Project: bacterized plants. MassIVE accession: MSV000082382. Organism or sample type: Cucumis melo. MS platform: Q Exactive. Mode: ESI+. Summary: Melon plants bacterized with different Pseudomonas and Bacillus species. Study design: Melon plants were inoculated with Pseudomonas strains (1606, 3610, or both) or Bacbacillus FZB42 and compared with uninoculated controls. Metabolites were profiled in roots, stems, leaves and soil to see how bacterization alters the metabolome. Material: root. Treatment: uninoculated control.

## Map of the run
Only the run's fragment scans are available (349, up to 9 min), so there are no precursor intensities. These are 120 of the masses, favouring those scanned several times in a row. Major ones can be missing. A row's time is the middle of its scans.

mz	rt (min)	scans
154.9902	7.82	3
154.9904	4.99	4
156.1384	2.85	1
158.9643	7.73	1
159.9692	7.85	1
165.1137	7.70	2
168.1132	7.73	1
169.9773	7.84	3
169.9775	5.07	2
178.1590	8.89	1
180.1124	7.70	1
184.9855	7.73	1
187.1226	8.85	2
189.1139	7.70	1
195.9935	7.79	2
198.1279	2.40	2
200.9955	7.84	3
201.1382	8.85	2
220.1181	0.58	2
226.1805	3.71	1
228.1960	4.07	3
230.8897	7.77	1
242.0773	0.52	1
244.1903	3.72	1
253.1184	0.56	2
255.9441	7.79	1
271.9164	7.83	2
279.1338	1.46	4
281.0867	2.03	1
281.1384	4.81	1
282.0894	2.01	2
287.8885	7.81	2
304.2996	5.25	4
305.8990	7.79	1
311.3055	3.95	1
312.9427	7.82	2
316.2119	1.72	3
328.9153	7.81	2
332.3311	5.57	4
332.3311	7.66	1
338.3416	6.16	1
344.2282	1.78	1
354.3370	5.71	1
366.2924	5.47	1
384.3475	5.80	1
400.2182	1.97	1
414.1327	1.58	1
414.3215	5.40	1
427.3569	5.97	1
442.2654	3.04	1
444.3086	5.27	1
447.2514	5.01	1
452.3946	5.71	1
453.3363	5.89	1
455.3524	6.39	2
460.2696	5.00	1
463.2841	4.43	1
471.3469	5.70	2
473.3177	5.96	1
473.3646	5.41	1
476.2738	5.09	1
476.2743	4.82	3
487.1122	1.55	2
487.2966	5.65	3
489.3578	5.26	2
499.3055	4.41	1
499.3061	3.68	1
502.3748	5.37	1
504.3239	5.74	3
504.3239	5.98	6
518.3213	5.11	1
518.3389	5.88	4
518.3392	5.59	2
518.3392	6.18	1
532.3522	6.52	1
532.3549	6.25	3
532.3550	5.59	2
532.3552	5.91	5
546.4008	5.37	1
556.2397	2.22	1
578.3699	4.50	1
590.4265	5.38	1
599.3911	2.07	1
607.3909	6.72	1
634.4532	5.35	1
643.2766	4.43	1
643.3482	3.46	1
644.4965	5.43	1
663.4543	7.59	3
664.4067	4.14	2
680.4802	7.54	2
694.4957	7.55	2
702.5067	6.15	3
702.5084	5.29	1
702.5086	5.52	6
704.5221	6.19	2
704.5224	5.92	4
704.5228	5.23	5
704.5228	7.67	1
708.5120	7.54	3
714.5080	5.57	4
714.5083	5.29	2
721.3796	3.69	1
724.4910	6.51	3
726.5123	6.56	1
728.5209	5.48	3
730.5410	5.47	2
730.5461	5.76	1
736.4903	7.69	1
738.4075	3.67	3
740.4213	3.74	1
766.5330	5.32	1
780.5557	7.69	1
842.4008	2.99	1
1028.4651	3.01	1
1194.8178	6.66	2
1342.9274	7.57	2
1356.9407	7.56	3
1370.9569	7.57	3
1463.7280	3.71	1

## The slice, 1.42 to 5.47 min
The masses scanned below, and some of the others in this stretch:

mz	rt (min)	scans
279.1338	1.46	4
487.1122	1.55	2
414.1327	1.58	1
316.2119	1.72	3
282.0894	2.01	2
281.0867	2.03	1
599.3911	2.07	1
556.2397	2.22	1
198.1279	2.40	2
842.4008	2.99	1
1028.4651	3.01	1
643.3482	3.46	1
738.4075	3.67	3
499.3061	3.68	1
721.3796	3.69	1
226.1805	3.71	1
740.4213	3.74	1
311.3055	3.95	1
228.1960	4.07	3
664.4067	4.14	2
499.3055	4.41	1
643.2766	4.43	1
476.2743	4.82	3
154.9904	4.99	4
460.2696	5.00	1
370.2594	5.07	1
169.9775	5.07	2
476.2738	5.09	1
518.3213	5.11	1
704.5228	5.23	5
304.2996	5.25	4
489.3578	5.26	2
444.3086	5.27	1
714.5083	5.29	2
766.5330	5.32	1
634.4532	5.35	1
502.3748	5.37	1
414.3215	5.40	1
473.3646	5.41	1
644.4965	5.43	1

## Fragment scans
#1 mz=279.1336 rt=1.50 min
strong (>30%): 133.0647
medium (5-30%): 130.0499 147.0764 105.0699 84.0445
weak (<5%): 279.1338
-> Likely formula C14H18N2O4 ([M+H]+, ion C14H19N2O4+). Estimated probability 0.97. Class: Carboxylic acids and derivatives.
Peaks:
  279.1338 = C14H19N2O4+ (precursor)
  147.0764 = C5H11N2O3+
  133.0647 = C9H9O+
  130.0499 = C5H8NO3+
  105.0699 = C8H9+
  84.0445 = C4H6NO+
Ranked candidates for C14H18N2O4 [M+H]+:
  NC(=O)CCC(NCC=Cc1ccc(O)cc1)C(=O)O (in silico) 8%
  NC(CCC(=O)NC1CCOc2ccccc21)C(=O)O (in silico) 5%
  something else 87%

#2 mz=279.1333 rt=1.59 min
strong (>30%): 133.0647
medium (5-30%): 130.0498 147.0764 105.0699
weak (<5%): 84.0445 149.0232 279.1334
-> Likely formula C14H18N2O4 ([M+H]+, ion C14H19N2O4+). Estimated probability 0.97. Class: Carboxylic acids and derivatives.
Peaks:
  279.1334 = C14H19N2O4+ (precursor)
  147.0764 = C5H11N2O3+
  133.0647 = C9H9O+
  130.0498 = C5H8NO3+
  105.0699 = C8H9+
  84.0445 = C4H6NO+
Ranked candidates for C14H18N2O4 [M+H]+:
  NC(=O)CCC(NCC=Cc1ccc(O)cc1)C(=O)O (in silico) 8%
  NC(CCC(=O)NC1CCOc2ccccc21)C(=O)O (in silico) 5%
  something else 87%

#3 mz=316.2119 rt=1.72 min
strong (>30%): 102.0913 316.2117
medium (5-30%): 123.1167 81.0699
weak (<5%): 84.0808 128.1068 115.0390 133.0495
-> Likely formula C16H29NO5 ([M+H]+, ion C16H30NO5+). Estimated probability 0.91. Class: Fatty Acyls.
Peaks:
  316.2117 = C16H30NO5+ (precursor)
  123.1167 = C9H15+
  102.0913 = C5H12NO+
  84.0808 = C5H10N+
  81.0699 = C6H9+
Ranked candidates for C16H29NO5 [M+H]+:
  COC(=O)CCC(=O)OCCN1C(C)(C)CC(O)CC1(C)C 11%
  CC1(C)CC(OC(=O)CCCC(=O)O)CC(C)(C)N1CCO (in silico) 3%
  COC(=O)CCC(=O)OC1CC(C)(C)N(CCO)C(C)(C)C1 (in silico) 3%
  something else 83%

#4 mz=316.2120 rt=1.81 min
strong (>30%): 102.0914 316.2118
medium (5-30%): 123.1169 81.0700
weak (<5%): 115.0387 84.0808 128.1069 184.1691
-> Likely formula C16H29NO5 ([M+H]+, ion C16H30NO5+). Estimated probability 0.91. Class: Fatty Acyls.
Peaks:
  316.2118 = C16H30NO5+ (precursor)
  123.1169 = C9H15+
  102.0914 = C5H12NO+
  81.0700 = C6H9+
Ranked candidates for C16H29NO5 [M+H]+:
  COC(=O)CCC(=O)OCCN1C(C)(C)CC(O)CC1(C)C 11%
  CC1(C)CC(OC(=O)CCCC(=O)O)CC(C)(C)N1CCO (in silico) 3%
  COC(=O)CCC(=O)OC1CC(C)(C)N(CCO)C(C)(C)C1 (in silico) 3%
  something else 83%

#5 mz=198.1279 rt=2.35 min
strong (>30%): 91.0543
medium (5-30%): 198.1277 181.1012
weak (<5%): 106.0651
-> Composition C14H16N+; not identified further. Estimated probability 1.00. Class: Benzene and substituted derivatives.
Peaks:
  198.1277 = C14H16N+ (precursor)
  181.1012 = C14H13+ loss of NH3
  91.0543 = C7H7+

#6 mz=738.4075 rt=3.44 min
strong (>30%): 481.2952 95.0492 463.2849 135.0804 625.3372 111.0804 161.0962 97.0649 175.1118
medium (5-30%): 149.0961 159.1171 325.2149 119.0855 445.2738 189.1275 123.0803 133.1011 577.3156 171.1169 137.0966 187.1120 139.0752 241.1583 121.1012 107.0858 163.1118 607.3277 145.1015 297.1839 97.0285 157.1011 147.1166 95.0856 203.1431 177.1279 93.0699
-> Tentative: Cucurbitacin B 2-O-beta-D-glucoside (C38H56O13, [M+NH4]+), CC(=O)OC(C)(C)C=CC(=O)C(C)(O)C1C(O)CC2(C)C3CC=C4C(CC(OC5OC(CO)C(O)C(O)C5O)C(=O)C4(C)C)C3(C)C(=O)CC12C, or a close isomer.
Peaks:
  481.2952 = C30H41O5+
  325.2149 = C22H29O2+
  297.1839 = C20H25O2+
  241.1583 = C17H21O+
  203.1431 = C14H19O+
  189.1275 = C13H17O+
  187.1120 = C13H15O+
  177.1279 = C12H17O+
  175.1118 = C12H15O+
  171.1169 = C13H15+
  163.1118 = C11H15O+
  161.0962 = C11H13O+
  159.1171 = C12H15+
  157.1011 = C12H13+
  149.0961 = C10H13O+
  147.1166 = C11H15+
  145.1015 = C11H13+
  139.0752 = C8H11O2+
  137.0966 = C9H13O+
  135.0804 = C9H11O+
  133.1011 = C10H13+
  123.0803 = C8H11O+
  121.1012 = C9H13+
  119.0855 = C9H11+
  111.0804 = C7H11O+
  107.0858 = C8H11+
  97.0649 = C6H9O+
  95.0856 = C7H11+
  95.0492 = C6H7O+

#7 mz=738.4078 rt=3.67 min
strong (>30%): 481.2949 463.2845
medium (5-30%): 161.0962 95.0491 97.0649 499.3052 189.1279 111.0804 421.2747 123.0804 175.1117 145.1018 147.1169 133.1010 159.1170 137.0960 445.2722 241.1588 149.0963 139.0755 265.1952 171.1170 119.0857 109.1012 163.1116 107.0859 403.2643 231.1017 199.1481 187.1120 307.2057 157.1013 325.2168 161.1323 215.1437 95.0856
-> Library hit: Cucurbitacin B 2-O-beta-D-glucoside; C38H56O13; [M+NH4]+; CC(=O)OC(C)(C)C=CC(=O)C(C)(O)C1C(O)CC2(C)C3CC=C4C(CC(OC5OC(CO)C(O)C(O)C5O)C(=O)C4(C)C)C3(C)C(=O)CC12C. Regioisomers cannot be ruled out by MS2. Compound class: Steroids and steroid derivatives.
Peaks:
  481.2949 = C30H41O5+
  421.2747 = C28H37O3+
  403.2643 = C28H35O2+
  325.2168 = C22H29O2+
  307.2057 = C22H27O+
  265.1952 = C20H25+
  241.1588 = C17H21O+
  231.1017 = C14H15O3+
  215.1437 = C15H19O+
  199.1481 = C15H19+
  189.1279 = C13H17O+
  187.1120 = C13H15O+
  175.1117 = C12H15O+
  171.1170 = C13H15+
  163.1116 = C11H15O+
  161.1323 = C12H17+
  161.0962 = C11H13O+
  159.1170 = C12H15+
  157.1013 = C12H13+
  149.0963 = C10H13O+
  147.1169 = C11H15+
  145.1018 = C11H13+
  139.0755 = C8H11O2+
  137.0960 = C9H13O+
  133.1010 = C10H13+
  123.0804 = C8H11O+
  119.0857 = C9H11+
  111.0804 = C7H11O+
  109.1012 = C8H13+
  107.0859 = C8H11+
  97.0649 = C6H9O+
  95.0856 = C7H11+
  95.0491 = C6H7O+

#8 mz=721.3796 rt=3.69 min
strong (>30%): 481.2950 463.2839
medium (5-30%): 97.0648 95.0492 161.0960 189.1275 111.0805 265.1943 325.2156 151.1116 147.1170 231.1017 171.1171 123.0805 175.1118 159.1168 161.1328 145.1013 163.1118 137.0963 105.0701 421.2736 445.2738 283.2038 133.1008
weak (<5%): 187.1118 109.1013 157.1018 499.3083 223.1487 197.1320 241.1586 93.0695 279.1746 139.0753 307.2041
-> Comes out with scan 7, and together they fit one molecule, C38H56O13, as [M+NH4]+ there and [M+H]+ here. Putatively Cucurbitacin B 2-O-beta-D-glucoside (C38H56O13, [M+H]+): CC(=O)OC(C)(C)C=CC(=O)C(C)(O)C1C(O)CC2(C)C3CC=C4C(CC(OC5OC(CO)C(O)C(O)C5O)C(=O)C4(C)C)C3(C)C(=O)CC12C A positional isomer or stereoisomer could give the same spectrum.
Peaks:
  481.2950 = C30H41O5+
  463.2839 = C30H39O4+
  421.2736 = C28H37O3+
  325.2156 = C22H29O2+
  307.2041 = C22H27O+
  265.1943 = C20H25+
  231.1017 = C14H15O3+
  197.1320 = C15H17+
  189.1275 = C13H17O+
  187.1118 = C13H15O+
  175.1118 = C12H15O+
  171.1171 = C13H15+
  163.1118 = C11H15O+
  161.1328 = C12H17+
  161.0960 = C11H13O+
  159.1168 = C12H15+
  157.1018 = C12H13+
  151.1116 = C10H15O+
  147.1170 = C11H15+
  145.1013 = C11H13+
  139.0753 = C8H11O2+
  137.0963 = C9H13O+
  133.1008 = C10H13+
  123.0805 = C8H11O+
  111.0805 = C7H11O+
  109.1013 = C8H13+
  105.0701 = C8H9+
  97.0648 = C6H9O+
  95.0492 = C6H7O+
  93.0695 = C7H9+

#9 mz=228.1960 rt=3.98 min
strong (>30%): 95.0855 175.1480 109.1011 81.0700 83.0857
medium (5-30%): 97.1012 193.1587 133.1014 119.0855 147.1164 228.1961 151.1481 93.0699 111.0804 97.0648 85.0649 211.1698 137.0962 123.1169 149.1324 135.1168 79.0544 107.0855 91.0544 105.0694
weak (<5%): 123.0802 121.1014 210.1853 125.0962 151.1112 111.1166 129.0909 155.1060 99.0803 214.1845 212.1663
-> Composition C13H26NO2+; not identified further. Estimated probability 1.00.
Peaks:
  228.1961 = C13H26NO2+ (precursor)
  211.1698 = C13H23O2+ loss of NH3
  193.1587 = C13H21O+ loss of H2O + NH3
  175.1480 = C13H19+ loss of 2 H2O + NH3
  151.1481 = C11H19+ loss of C2H7NO2
  149.1324 = C11H17+
  147.1164 = C11H15+
  135.1168 = C10H15+
  133.1014 = C10H13+
  123.1169 = C9H15+
  119.0855 = C9H11+
  111.0804 = C7H11O+
  109.1011 = C8H13+
  107.0855 = C8H11+
  105.0694 = C8H9+
  97.1012 = C7H13+
  97.0648 = C6H9O+
  95.0855 = C7H11+
  93.0699 = C7H9+
  91.0544 = C7H7+
  85.0649 = C5H9O+
  83.0857 = C6H11+
  81.0700 = C6H9+
  79.0544 = C6H7+

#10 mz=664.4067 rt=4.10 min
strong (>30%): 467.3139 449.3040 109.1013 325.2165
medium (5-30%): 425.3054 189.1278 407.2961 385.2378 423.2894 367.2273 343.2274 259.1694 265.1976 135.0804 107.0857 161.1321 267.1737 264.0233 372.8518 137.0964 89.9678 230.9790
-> Likely formula C36H54O10 ([M+NH4]+, ion C36H58NO10+). Estimated probability 0.97.
Peaks:
  467.3139 = C30H43O4+
  425.3054 = C28H41O3+
  423.2894 = C28H39O3+
  407.2961 = C28H39O2+
  385.2378 = C24H33O4+
  367.2273 = C24H31O3+
  343.2274 = C22H31O3+
  325.2165 = C22H29O2+
  267.1737 = C19H23O+
  259.1694 = C17H23O2+
  189.1278 = C13H17O+
  161.1321 = C12H17+
  137.0964 = C9H13O+
  135.0804 = C9H11O+
  109.1013 = C8H13+
  107.0857 = C8H11+

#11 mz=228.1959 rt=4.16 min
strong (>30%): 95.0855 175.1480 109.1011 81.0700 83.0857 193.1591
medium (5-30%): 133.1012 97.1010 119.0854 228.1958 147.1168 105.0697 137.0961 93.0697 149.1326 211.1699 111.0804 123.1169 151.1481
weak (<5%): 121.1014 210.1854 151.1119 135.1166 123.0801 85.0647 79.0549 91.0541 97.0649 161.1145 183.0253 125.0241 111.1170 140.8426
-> Composition C13H26NO2+; not identified further. Estimated probability 1.00. Class: Fatty Acyls.
Peaks:
  228.1958 = C13H26NO2+ (precursor)
  211.1699 = C13H23O2+ loss of NH3
  210.1854 = C13H24NO+ loss of H2O
  193.1591 = C13H21O+ loss of H2O + NH3
  175.1480 = C13H19+ loss of 2 H2O + NH3
  151.1481 = C11H19+ loss of C2H7NO2
  151.1119 = C10H15O+
  149.1326 = C11H17+
  147.1168 = C11H15+
  135.1166 = C10H15+
  133.1012 = C10H13+
  123.1169 = C9H15+
  121.1014 = C9H13+
  119.0854 = C9H11+
  111.0804 = C7H11O+
  109.1011 = C8H13+
  105.0697 = C8H9+
  97.1010 = C7H13+
  95.0855 = C7H11+
  93.0697 = C7H9+
  83.0857 = C6H11+
  81.0700 = C6H9+

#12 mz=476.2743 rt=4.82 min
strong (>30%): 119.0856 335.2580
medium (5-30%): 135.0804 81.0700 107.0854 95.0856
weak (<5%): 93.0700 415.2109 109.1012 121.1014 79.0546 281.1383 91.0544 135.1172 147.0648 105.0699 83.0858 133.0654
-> Composition C23H43NO7P+; not identified further. Estimated probability 1.00. Class: Glycerophospholipids.
Peaks:
  335.2580 = C21H35O3+
  135.0804 = C9H11O+
  119.0856 = C9H11+
  107.0854 = C8H11+
  95.0856 = C7H11+
  93.0700 = C7H9+
  81.0700 = C6H9+

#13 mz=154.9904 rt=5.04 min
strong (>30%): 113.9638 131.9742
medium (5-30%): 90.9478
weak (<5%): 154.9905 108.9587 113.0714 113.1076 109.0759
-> Likely inorganic or metal-containing ion. Estimated probability 0.80.

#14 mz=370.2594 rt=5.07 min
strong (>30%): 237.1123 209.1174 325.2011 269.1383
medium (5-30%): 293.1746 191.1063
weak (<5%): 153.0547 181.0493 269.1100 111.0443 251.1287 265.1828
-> Tentative composition C20H36NO5+. Estimated probability 0.58.
Peaks:
  325.2011 = C18H29O5+ loss of C2H7N
  293.1746 = C17H25O4+
  269.1383 = C14H21O5+
  209.1174 = C12H17O3+
  191.1063 = C12H15O2+
  153.0547 = C8H9O3+

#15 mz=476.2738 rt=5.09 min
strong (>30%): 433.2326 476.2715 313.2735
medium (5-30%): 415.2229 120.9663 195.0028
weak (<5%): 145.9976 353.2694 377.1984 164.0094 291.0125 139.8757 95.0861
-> [M+Na]+ of LPE 16:0, C21H44NO7P; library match, given at the level the spectrum supports. Branching and the place of the chain on the backbone are not determined. Class: lysophosphatidylethanolamine.
Peaks:
  476.2715 = C21H44NNaO7P+ (precursor)
  433.2326 = C19H39NaO7P+ loss of C2H5N
  415.2229 = C19H37NaO6P+ loss of C2H7NO
  313.2735 = C19H37O3+
  195.0028 = C3H9NaO6P+
  145.9976 = C2H6NNaO3P+

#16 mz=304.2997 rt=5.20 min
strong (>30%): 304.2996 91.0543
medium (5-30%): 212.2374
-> Benzododecinium, CCCCCCCCCCCC[N+](C)(C)Cc1ccccc1 or a close isomer (C21H38N, [M]+). Estimated probability 0.97. Class: Benzene and substituted derivatives.
Peaks:
  304.2996 = C21H38N+ (precursor)
  212.2374 = C14H30N+ loss of C7H8
  91.0543 = C7H7+

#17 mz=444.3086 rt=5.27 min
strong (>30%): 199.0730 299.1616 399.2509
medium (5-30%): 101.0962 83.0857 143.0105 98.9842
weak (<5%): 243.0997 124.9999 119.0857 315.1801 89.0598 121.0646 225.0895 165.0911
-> Likely formula C20H43O7P ([M+NH4]+, ion C20H47NO7P+). Estimated probability 0.85.
Peaks:
  399.2509 = C18H40O7P+ loss of C2H7N
  299.1616 = C12H28O6P+
  199.0730 = C6H16O5P+
  143.0105 = C2H8O5P+
  101.0962 = C6H13O+
  98.9842 = H4O4P+
  83.0857 = C6H11+
Ranked candidates for C20H43O7P [M+NH4]+:
  CCCCCCOCCOP(=O)(OCCOCCCC)OCCOCCCC (in silico) 10%
  something else 90%

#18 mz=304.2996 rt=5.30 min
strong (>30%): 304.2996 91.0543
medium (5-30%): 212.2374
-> Benzododecinium, CCCCCCCCCCCC[N+](C)(C)Cc1ccccc1 or a close isomer (C21H38N, [M]+). Estimated probability 0.97. Class: Benzene and substituted derivatives.
Peaks:
  304.2996 = C21H38N+ (precursor)
  212.2374 = C14H30N+ loss of C7H8
  91.0543 = C7H7+

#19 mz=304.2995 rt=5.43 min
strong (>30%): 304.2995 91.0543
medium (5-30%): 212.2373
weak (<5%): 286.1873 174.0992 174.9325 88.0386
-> Likely formula C21H38N ([M]+, ion C21H38N+). Estimated probability 0.83. Class: Benzene and substituted derivatives.
Peaks:
  304.2995 = C21H38N+ (precursor)
  212.2373 = C14H30N+ loss of C7H8
  91.0543 = C7H7+

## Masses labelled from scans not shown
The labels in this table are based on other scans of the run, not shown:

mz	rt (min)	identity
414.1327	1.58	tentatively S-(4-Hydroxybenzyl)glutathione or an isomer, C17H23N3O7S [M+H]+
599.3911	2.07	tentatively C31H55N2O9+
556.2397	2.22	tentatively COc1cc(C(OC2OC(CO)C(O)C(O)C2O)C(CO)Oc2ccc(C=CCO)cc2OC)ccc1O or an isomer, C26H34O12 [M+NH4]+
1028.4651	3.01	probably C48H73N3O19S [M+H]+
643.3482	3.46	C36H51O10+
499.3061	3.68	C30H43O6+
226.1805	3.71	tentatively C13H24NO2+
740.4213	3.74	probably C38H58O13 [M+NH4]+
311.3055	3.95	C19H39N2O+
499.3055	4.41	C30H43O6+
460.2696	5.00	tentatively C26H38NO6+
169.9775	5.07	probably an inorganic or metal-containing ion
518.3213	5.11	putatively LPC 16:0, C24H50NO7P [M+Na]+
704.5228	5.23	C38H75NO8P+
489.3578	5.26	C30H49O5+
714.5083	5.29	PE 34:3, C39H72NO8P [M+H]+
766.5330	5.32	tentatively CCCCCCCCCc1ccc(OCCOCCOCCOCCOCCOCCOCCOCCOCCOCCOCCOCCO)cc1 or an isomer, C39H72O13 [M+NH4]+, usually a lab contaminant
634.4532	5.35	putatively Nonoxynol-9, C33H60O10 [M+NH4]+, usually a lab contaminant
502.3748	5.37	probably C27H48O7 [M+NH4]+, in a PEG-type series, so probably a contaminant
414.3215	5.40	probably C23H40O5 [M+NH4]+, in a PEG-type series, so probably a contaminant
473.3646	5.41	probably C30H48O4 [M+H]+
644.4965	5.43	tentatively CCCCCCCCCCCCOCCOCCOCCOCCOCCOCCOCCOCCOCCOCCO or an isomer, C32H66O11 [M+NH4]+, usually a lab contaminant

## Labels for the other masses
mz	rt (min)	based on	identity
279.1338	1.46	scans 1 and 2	probably C14H18N2O4 [M+H]+
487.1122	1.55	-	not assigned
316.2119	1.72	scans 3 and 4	probably C16H29NO5 [M+H]+
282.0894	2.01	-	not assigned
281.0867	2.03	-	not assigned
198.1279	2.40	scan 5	C14H16N+
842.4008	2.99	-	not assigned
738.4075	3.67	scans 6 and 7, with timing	probably [M+NH4]+ of the molecule that gives 721.3796 (putatively Cucurbitacin B 2-O-beta-D-glucoside or an isomer)
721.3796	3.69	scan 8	putatively Cucurbitacin B 2-O-beta-D-glucoside or an isomer, C38H56O13 [M+H]+
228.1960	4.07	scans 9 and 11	C13H26NO2+
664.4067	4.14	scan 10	probably C36H54O10 [M+NH4]+
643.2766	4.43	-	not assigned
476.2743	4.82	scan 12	C23H43NO7P+
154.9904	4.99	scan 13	probably an inorganic or metal-containing ion
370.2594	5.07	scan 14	tentatively C20H36NO5+
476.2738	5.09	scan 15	putatively LPE 16:0, C21H44NO7P [M+Na]+
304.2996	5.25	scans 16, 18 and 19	Benzododecinium or an isomer, C21H38N [M]+, usually a lab contaminant
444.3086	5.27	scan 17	probably C20H43O7P [M+NH4]+

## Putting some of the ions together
- At 3.69 min, 2 masses probably come from one molecule, putatively Cucurbitacin B 2-O-beta-D-glucoside or an isomer (C38H56O13): 721.3796 [M+H]+ and 738.4075 [M+NH4]+.